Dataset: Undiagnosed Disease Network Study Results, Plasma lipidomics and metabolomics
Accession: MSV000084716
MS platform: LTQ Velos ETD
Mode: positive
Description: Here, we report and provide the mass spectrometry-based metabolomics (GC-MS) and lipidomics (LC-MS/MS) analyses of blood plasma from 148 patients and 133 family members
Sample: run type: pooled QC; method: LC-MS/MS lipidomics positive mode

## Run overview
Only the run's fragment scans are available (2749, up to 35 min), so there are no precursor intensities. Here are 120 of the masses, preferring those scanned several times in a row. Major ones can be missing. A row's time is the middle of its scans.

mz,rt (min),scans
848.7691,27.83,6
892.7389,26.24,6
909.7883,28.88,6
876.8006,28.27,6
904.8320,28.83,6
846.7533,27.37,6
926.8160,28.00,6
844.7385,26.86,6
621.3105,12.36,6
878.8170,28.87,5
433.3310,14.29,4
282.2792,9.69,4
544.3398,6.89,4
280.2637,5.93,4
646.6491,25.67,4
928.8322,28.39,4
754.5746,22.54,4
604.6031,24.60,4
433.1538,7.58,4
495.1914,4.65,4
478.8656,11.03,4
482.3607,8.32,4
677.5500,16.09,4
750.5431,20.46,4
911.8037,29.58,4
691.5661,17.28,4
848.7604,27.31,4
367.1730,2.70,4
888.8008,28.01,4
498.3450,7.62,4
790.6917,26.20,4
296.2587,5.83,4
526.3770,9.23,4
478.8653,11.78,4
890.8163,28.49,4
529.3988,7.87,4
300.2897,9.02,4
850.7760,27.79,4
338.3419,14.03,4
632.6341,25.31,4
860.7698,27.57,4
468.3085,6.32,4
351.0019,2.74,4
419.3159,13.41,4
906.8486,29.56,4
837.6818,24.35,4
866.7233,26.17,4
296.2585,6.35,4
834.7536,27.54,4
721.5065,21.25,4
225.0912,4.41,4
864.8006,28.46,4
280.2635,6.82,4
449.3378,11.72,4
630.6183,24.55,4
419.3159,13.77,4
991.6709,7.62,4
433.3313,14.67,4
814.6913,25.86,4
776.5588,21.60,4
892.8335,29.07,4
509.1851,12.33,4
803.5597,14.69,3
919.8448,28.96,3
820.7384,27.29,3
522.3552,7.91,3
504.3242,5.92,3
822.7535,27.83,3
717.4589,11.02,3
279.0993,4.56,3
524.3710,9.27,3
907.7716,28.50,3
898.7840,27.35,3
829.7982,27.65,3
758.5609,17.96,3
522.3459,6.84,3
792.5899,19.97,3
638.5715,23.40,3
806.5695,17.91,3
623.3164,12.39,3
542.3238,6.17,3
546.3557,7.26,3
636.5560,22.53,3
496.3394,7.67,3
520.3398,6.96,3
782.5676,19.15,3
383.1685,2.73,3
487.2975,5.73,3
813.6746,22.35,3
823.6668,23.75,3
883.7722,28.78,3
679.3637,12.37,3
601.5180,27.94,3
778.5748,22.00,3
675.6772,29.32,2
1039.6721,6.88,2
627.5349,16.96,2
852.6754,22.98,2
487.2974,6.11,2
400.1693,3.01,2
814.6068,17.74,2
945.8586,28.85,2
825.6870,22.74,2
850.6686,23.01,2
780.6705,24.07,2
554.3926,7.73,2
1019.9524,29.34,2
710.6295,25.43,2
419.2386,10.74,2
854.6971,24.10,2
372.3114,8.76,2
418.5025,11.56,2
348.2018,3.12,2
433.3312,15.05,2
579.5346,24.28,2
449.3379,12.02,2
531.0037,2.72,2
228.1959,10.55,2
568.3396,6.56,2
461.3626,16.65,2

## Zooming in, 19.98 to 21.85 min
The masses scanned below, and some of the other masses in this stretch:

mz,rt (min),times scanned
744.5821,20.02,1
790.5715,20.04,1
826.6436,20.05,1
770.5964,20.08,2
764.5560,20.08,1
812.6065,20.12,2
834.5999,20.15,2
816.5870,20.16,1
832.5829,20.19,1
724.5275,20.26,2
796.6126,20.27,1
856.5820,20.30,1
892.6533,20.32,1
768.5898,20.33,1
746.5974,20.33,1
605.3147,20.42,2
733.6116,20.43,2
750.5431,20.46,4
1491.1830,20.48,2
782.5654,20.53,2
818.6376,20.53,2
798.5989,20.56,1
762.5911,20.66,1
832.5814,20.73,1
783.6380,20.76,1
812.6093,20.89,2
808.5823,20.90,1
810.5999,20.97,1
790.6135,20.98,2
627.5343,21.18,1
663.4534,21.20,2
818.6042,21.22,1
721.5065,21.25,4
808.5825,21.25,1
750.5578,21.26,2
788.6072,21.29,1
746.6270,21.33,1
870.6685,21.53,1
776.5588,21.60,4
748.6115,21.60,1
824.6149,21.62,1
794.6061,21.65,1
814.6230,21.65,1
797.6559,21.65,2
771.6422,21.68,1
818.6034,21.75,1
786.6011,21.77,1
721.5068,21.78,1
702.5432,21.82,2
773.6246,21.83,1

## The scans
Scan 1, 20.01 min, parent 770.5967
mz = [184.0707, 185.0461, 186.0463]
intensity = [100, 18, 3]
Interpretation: Tentative composition C44H83NO7P+. The selected precursor is its M+2 isotope peak.

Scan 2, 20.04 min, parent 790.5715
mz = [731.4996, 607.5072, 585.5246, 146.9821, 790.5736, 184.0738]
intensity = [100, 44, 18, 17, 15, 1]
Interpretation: C44H82NNaO7P+; most likely C44H82NO7P as [M+Na]+. No structure assigned. Confidence 0.77. Class: Glycerophospholipids.
Annotated peaks:
m/z 146.9821 C2H5NaO4P+
m/z 731.4996 C41H73NaO7P+
m/z 790.5736 C44H82NNaO7P+ precursor

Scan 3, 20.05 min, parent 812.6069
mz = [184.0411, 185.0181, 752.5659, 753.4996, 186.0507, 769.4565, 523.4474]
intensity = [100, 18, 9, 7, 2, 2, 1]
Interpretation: Tentative composition C46H85NO8P+. The selected precursor is its M+2 isotope peak.

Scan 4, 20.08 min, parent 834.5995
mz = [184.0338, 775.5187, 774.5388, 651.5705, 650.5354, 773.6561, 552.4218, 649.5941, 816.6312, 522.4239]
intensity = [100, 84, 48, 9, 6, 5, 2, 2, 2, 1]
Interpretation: Tentative composition C48H85NO8P+. A better scan would help confirm this.

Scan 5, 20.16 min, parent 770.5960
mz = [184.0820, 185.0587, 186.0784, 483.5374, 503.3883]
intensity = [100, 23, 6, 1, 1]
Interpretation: Tentative composition C44H83NO7P+. The selected precursor is its M+2 isotope peak.

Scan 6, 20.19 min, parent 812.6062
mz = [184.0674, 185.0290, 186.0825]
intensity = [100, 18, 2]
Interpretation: Tentative composition C46H85NO8P+. The selected precursor is its M+2 isotope peak.

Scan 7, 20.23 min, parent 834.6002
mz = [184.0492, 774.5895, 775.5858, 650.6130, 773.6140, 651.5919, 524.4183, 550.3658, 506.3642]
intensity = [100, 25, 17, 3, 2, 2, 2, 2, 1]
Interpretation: C48H85NO8P+; most likely C48H84NO8P as [M+H]+. No structure assigned. Confidence 0.79. Class: Glycerophospholipids. A better scan would help confirm this.
Annotated peaks:
m/z 775.5858 C46H82NO6P+•

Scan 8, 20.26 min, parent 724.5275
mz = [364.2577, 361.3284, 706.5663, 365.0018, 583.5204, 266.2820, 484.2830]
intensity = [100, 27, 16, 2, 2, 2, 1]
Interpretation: Ion formula C41H75NO7P+; adduct and structure open. A better scan would help confirm this.

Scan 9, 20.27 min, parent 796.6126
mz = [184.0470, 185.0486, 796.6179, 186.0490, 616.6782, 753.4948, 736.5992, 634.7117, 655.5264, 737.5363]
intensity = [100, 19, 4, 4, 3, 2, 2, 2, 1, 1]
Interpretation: Tentative composition C46H85NO7P+. The selected precursor is its M+2 isotope peak.

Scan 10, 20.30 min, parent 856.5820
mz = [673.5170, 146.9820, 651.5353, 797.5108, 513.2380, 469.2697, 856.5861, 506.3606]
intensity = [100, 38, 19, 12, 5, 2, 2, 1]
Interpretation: Tentatively the lipid PC 40:6 (C48H84NO8P, [M+Na]+). Confidence 0.61.
Annotated peaks:
m/z 146.9820 C2H5NaO4P+
m/z 513.2380 C27H39NaO6P+
m/z 797.5108 C45H75NaO8P+
m/z 856.5861 C48H84NNaO8P+ precursor

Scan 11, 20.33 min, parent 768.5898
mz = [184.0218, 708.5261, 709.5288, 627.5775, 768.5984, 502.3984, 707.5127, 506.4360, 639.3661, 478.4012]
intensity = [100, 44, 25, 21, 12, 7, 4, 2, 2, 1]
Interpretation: Tentative composition C44H83NO7P+. A better scan would help confirm this. Much of the strong signal is not assigned to this ion.

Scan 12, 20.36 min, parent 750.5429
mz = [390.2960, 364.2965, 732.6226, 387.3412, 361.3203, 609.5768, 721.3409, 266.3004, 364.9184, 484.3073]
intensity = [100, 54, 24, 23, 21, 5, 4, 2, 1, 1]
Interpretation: Tentative composition C43H77NO7P+. A better scan would help confirm this.

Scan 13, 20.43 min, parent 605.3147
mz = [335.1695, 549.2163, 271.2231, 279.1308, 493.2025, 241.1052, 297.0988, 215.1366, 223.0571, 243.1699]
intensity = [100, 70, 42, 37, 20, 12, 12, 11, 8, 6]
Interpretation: Ion formula C33H51O6P2+; adduct and structure open. A better scan would help confirm this.

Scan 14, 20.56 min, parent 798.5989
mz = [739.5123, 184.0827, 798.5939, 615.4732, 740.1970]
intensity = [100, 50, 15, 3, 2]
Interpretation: Tentative composition C45H85NO8P+. A better scan would help confirm this.

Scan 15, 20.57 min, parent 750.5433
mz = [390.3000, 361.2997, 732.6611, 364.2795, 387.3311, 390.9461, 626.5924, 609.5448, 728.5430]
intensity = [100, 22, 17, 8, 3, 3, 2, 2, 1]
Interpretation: Tentative composition C43H77NO7P+. A better scan would help confirm this. Confidence 0.79.
Annotated peaks:
m/z 390.3000 C24H40NO3+

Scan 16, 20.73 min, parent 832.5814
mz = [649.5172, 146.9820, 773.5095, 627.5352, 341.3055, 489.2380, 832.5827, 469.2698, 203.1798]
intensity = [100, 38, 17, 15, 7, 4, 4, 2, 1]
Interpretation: Tentatively the lipid PC 38:4 (C46H84NO8P, [M+Na]+). Confidence 0.50.
Annotated peaks:
m/z 146.9820 C2H5NaO4P+
m/z 341.3055 C21H41O3+
m/z 489.2380 C25H39NaO6P+
m/z 773.5095 C43H75NaO8P+
m/z 832.5827 C46H84NNaO8P+ precursor

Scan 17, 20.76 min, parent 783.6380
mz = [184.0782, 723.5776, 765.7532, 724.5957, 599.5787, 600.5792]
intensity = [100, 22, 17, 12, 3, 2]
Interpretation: Ion formula C45H88N2O6P+; adduct and structure open. A better scan would help confirm this. Much of the strong signal is not assigned to this ion.

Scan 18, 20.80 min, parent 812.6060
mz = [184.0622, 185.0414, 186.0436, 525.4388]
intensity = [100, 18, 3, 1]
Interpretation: Tentative composition C46H85NO8P+. The selected precursor is its M+2 isotope peak.

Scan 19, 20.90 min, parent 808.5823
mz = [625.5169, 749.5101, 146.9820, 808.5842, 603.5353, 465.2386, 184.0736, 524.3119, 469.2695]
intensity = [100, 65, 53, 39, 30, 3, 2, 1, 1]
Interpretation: Tentative composition C44H84NNaO8P+. Confidence 0.64. Class: Glycerophospholipids.
Annotated peaks:
m/z 146.9820 C2H5NaO4P+
m/z 749.5101 C41H75NaO8P+
m/z 808.5842 C44H84NNaO8P+ precursor

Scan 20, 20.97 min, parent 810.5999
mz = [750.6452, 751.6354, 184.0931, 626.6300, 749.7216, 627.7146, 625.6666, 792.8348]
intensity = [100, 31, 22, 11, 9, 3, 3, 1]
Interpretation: Tentative composition C46H85NO8P+. Much of the strong signal is not assigned to this ion.

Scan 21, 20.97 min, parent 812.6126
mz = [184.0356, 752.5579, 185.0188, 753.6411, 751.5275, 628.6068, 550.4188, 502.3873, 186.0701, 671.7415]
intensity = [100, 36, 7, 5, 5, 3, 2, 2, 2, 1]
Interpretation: Ion formula C46H87NO8P+; adduct and structure open. A better scan would help confirm this.

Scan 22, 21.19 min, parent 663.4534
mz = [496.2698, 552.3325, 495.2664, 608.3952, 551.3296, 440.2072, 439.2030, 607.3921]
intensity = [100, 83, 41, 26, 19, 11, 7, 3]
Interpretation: Likely Tris(2,4-di-tert-butylphenyl)phosphate, CC(C)(C)c1ccc(OP(=O)(Oc2ccc(C(C)(C)C)cc2C(C)(C)C)Oc2ccc(C(C)(C)C)cc2C(C)(C)C)c(C(C)(C)C)c1 (C42H63O4P, [M+H]+).

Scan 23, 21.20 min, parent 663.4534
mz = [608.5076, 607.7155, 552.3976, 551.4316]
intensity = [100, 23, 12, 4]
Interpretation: Ion formula C42H64O4P+; adduct and structure open. A better scan would help confirm this. Much of the strong signal is not assigned to this ion.

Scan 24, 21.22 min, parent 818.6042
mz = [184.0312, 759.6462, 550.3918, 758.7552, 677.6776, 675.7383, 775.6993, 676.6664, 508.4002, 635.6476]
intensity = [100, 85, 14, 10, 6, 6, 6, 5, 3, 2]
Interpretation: Tentative composition C48H85NO7P+. A better scan would help confirm this.

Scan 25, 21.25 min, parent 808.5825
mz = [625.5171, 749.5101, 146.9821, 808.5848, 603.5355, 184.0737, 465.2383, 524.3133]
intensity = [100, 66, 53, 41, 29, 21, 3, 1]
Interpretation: Tentative composition C44H84NNaO8P+. Confidence 0.64. Class: Glycerophospholipids.
Annotated peaks:
m/z 146.9821 C2H5NaO4P+
m/z 603.5355 C39H71O4+
m/z 749.5101 C41H75NaO8P+
m/z 808.5848 C44H84NNaO8P+ precursor

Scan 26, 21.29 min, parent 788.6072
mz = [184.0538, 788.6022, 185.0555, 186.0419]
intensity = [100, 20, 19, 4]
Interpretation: Tentative composition C44H85NO8P+. The selected precursor is its M+2 isotope peak.

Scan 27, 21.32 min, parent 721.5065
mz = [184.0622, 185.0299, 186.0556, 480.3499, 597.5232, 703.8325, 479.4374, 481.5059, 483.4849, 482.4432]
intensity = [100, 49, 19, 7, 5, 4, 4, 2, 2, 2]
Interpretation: Tentative composition C38H73O12+. A better scan would help confirm this.

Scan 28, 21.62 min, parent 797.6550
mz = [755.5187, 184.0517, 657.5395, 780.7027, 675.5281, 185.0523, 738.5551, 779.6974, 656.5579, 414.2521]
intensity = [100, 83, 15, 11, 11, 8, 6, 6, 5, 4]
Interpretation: Tentative composition C46H90N2O6P+. A better scan would help confirm this. Much of the strong signal is not assigned to this ion.

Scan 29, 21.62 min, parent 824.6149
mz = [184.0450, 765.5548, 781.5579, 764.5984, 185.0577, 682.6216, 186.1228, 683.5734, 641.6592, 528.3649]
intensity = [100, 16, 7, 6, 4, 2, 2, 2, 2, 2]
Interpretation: Ion formula C47H87NO8P+; adduct and structure open. A better scan would help confirm this.

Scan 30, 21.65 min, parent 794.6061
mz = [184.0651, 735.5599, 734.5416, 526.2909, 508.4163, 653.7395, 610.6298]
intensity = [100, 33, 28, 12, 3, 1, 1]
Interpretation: Probably PC 38:3, C46H86NO8P, as [M+H-H2O]+. Confidence 0.72.
Annotated peaks:
m/z 526.2909 C27H45NO7P+

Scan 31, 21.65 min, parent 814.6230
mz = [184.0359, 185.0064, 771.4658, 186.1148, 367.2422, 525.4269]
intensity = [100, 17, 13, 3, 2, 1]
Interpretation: Tentative composition C46H87NO8P+. The selected precursor is its M+2 isotope peak. Confidence 0.74.

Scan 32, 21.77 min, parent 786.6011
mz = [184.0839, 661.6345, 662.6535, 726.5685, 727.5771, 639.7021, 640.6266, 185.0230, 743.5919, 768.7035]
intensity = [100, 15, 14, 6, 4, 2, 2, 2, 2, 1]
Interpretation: Tentative composition C44H85NO8P+. A better scan would help confirm this. Much of the strong signal is not assigned to this ion.

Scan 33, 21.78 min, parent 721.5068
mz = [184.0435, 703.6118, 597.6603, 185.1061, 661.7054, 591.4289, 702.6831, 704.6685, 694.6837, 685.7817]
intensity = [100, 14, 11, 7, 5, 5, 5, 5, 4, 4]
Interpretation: Tentative composition C38H73O12+. A better scan would help confirm this.

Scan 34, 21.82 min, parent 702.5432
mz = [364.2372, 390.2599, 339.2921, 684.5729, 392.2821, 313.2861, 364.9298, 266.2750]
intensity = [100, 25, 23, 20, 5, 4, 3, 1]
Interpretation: Tentative composition C39H77NO7P+. Confidence 0.69. Class: Glycerophospholipids. A better scan would help confirm this.
Annotated peaks:
m/z 339.2921 C24H37N+•

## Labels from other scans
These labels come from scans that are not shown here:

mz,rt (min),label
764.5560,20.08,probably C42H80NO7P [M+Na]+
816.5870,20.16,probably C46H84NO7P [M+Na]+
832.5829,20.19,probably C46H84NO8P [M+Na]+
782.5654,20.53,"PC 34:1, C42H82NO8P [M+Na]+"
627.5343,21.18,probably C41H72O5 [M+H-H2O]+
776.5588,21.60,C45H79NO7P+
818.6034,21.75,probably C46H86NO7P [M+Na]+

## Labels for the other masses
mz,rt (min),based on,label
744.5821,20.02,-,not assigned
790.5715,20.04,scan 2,probably C44H82NO7P [M+Na]+
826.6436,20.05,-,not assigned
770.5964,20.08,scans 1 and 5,perhaps an isotope peak of C44H83NO7P+
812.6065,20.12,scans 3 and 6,perhaps an isotope peak of C46H85NO8P+
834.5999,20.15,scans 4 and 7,probably C48H84NO8P [M+H]+
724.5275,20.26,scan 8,probably C41H75NO7P+
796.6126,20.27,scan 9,perhaps an isotope peak of C46H85NO7P+
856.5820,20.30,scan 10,"tentatively PC 40:6, C48H84NO8P [M+Na]+"
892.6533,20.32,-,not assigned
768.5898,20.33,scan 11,tentatively C44H83NO7P+ (the spectrum may be mixed)
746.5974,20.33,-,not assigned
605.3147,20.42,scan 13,probably C33H51O6P2+
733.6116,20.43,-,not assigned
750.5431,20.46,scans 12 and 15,tentatively C43H77NO7P+
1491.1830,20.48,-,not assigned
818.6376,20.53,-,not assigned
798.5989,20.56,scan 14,tentatively C45H85NO8P+
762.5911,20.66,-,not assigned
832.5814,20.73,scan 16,"tentatively PC 38:4, C46H84NO8P [M+Na]+"
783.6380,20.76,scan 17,probably C45H88N2O6P+ (the spectrum may be mixed)
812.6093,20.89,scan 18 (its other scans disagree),perhaps an isotope peak of C46H85NO8P+
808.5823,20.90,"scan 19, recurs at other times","tentatively C44H84NNaO8P+ (perhaps background, or a peak's tail)"
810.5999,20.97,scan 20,tentatively C46H85NO8P+ (the spectrum may be mixed)
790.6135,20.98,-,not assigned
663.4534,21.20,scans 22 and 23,"likely Tris(2,4-di-tert-butylphenyl)phosphate, C42H63O4P [M+H]+, usually a lab contaminant"
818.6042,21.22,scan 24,tentatively C48H85NO7P+
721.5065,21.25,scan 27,tentatively C38H73O12+
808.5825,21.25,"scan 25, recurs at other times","tentatively C44H84NNaO8P+ (perhaps background, or a peak's tail)"
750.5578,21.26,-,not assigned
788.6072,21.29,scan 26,perhaps an isotope peak of C44H85NO8P+
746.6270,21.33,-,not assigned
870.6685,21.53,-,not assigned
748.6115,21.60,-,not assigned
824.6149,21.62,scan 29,probably C47H87NO8P+
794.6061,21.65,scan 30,"likely PC 38:3, C46H86NO8P [M+H-H2O]+"
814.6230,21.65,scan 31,perhaps an isotope peak of C46H87NO8P+
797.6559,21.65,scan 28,tentatively C46H90N2O6P+ (the spectrum may be mixed)
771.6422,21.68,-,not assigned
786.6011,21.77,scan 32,tentatively C44H85NO8P+ (the spectrum may be mixed)
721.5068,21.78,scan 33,tentatively C38H73O12+
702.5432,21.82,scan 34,tentatively C39H77NO7P+
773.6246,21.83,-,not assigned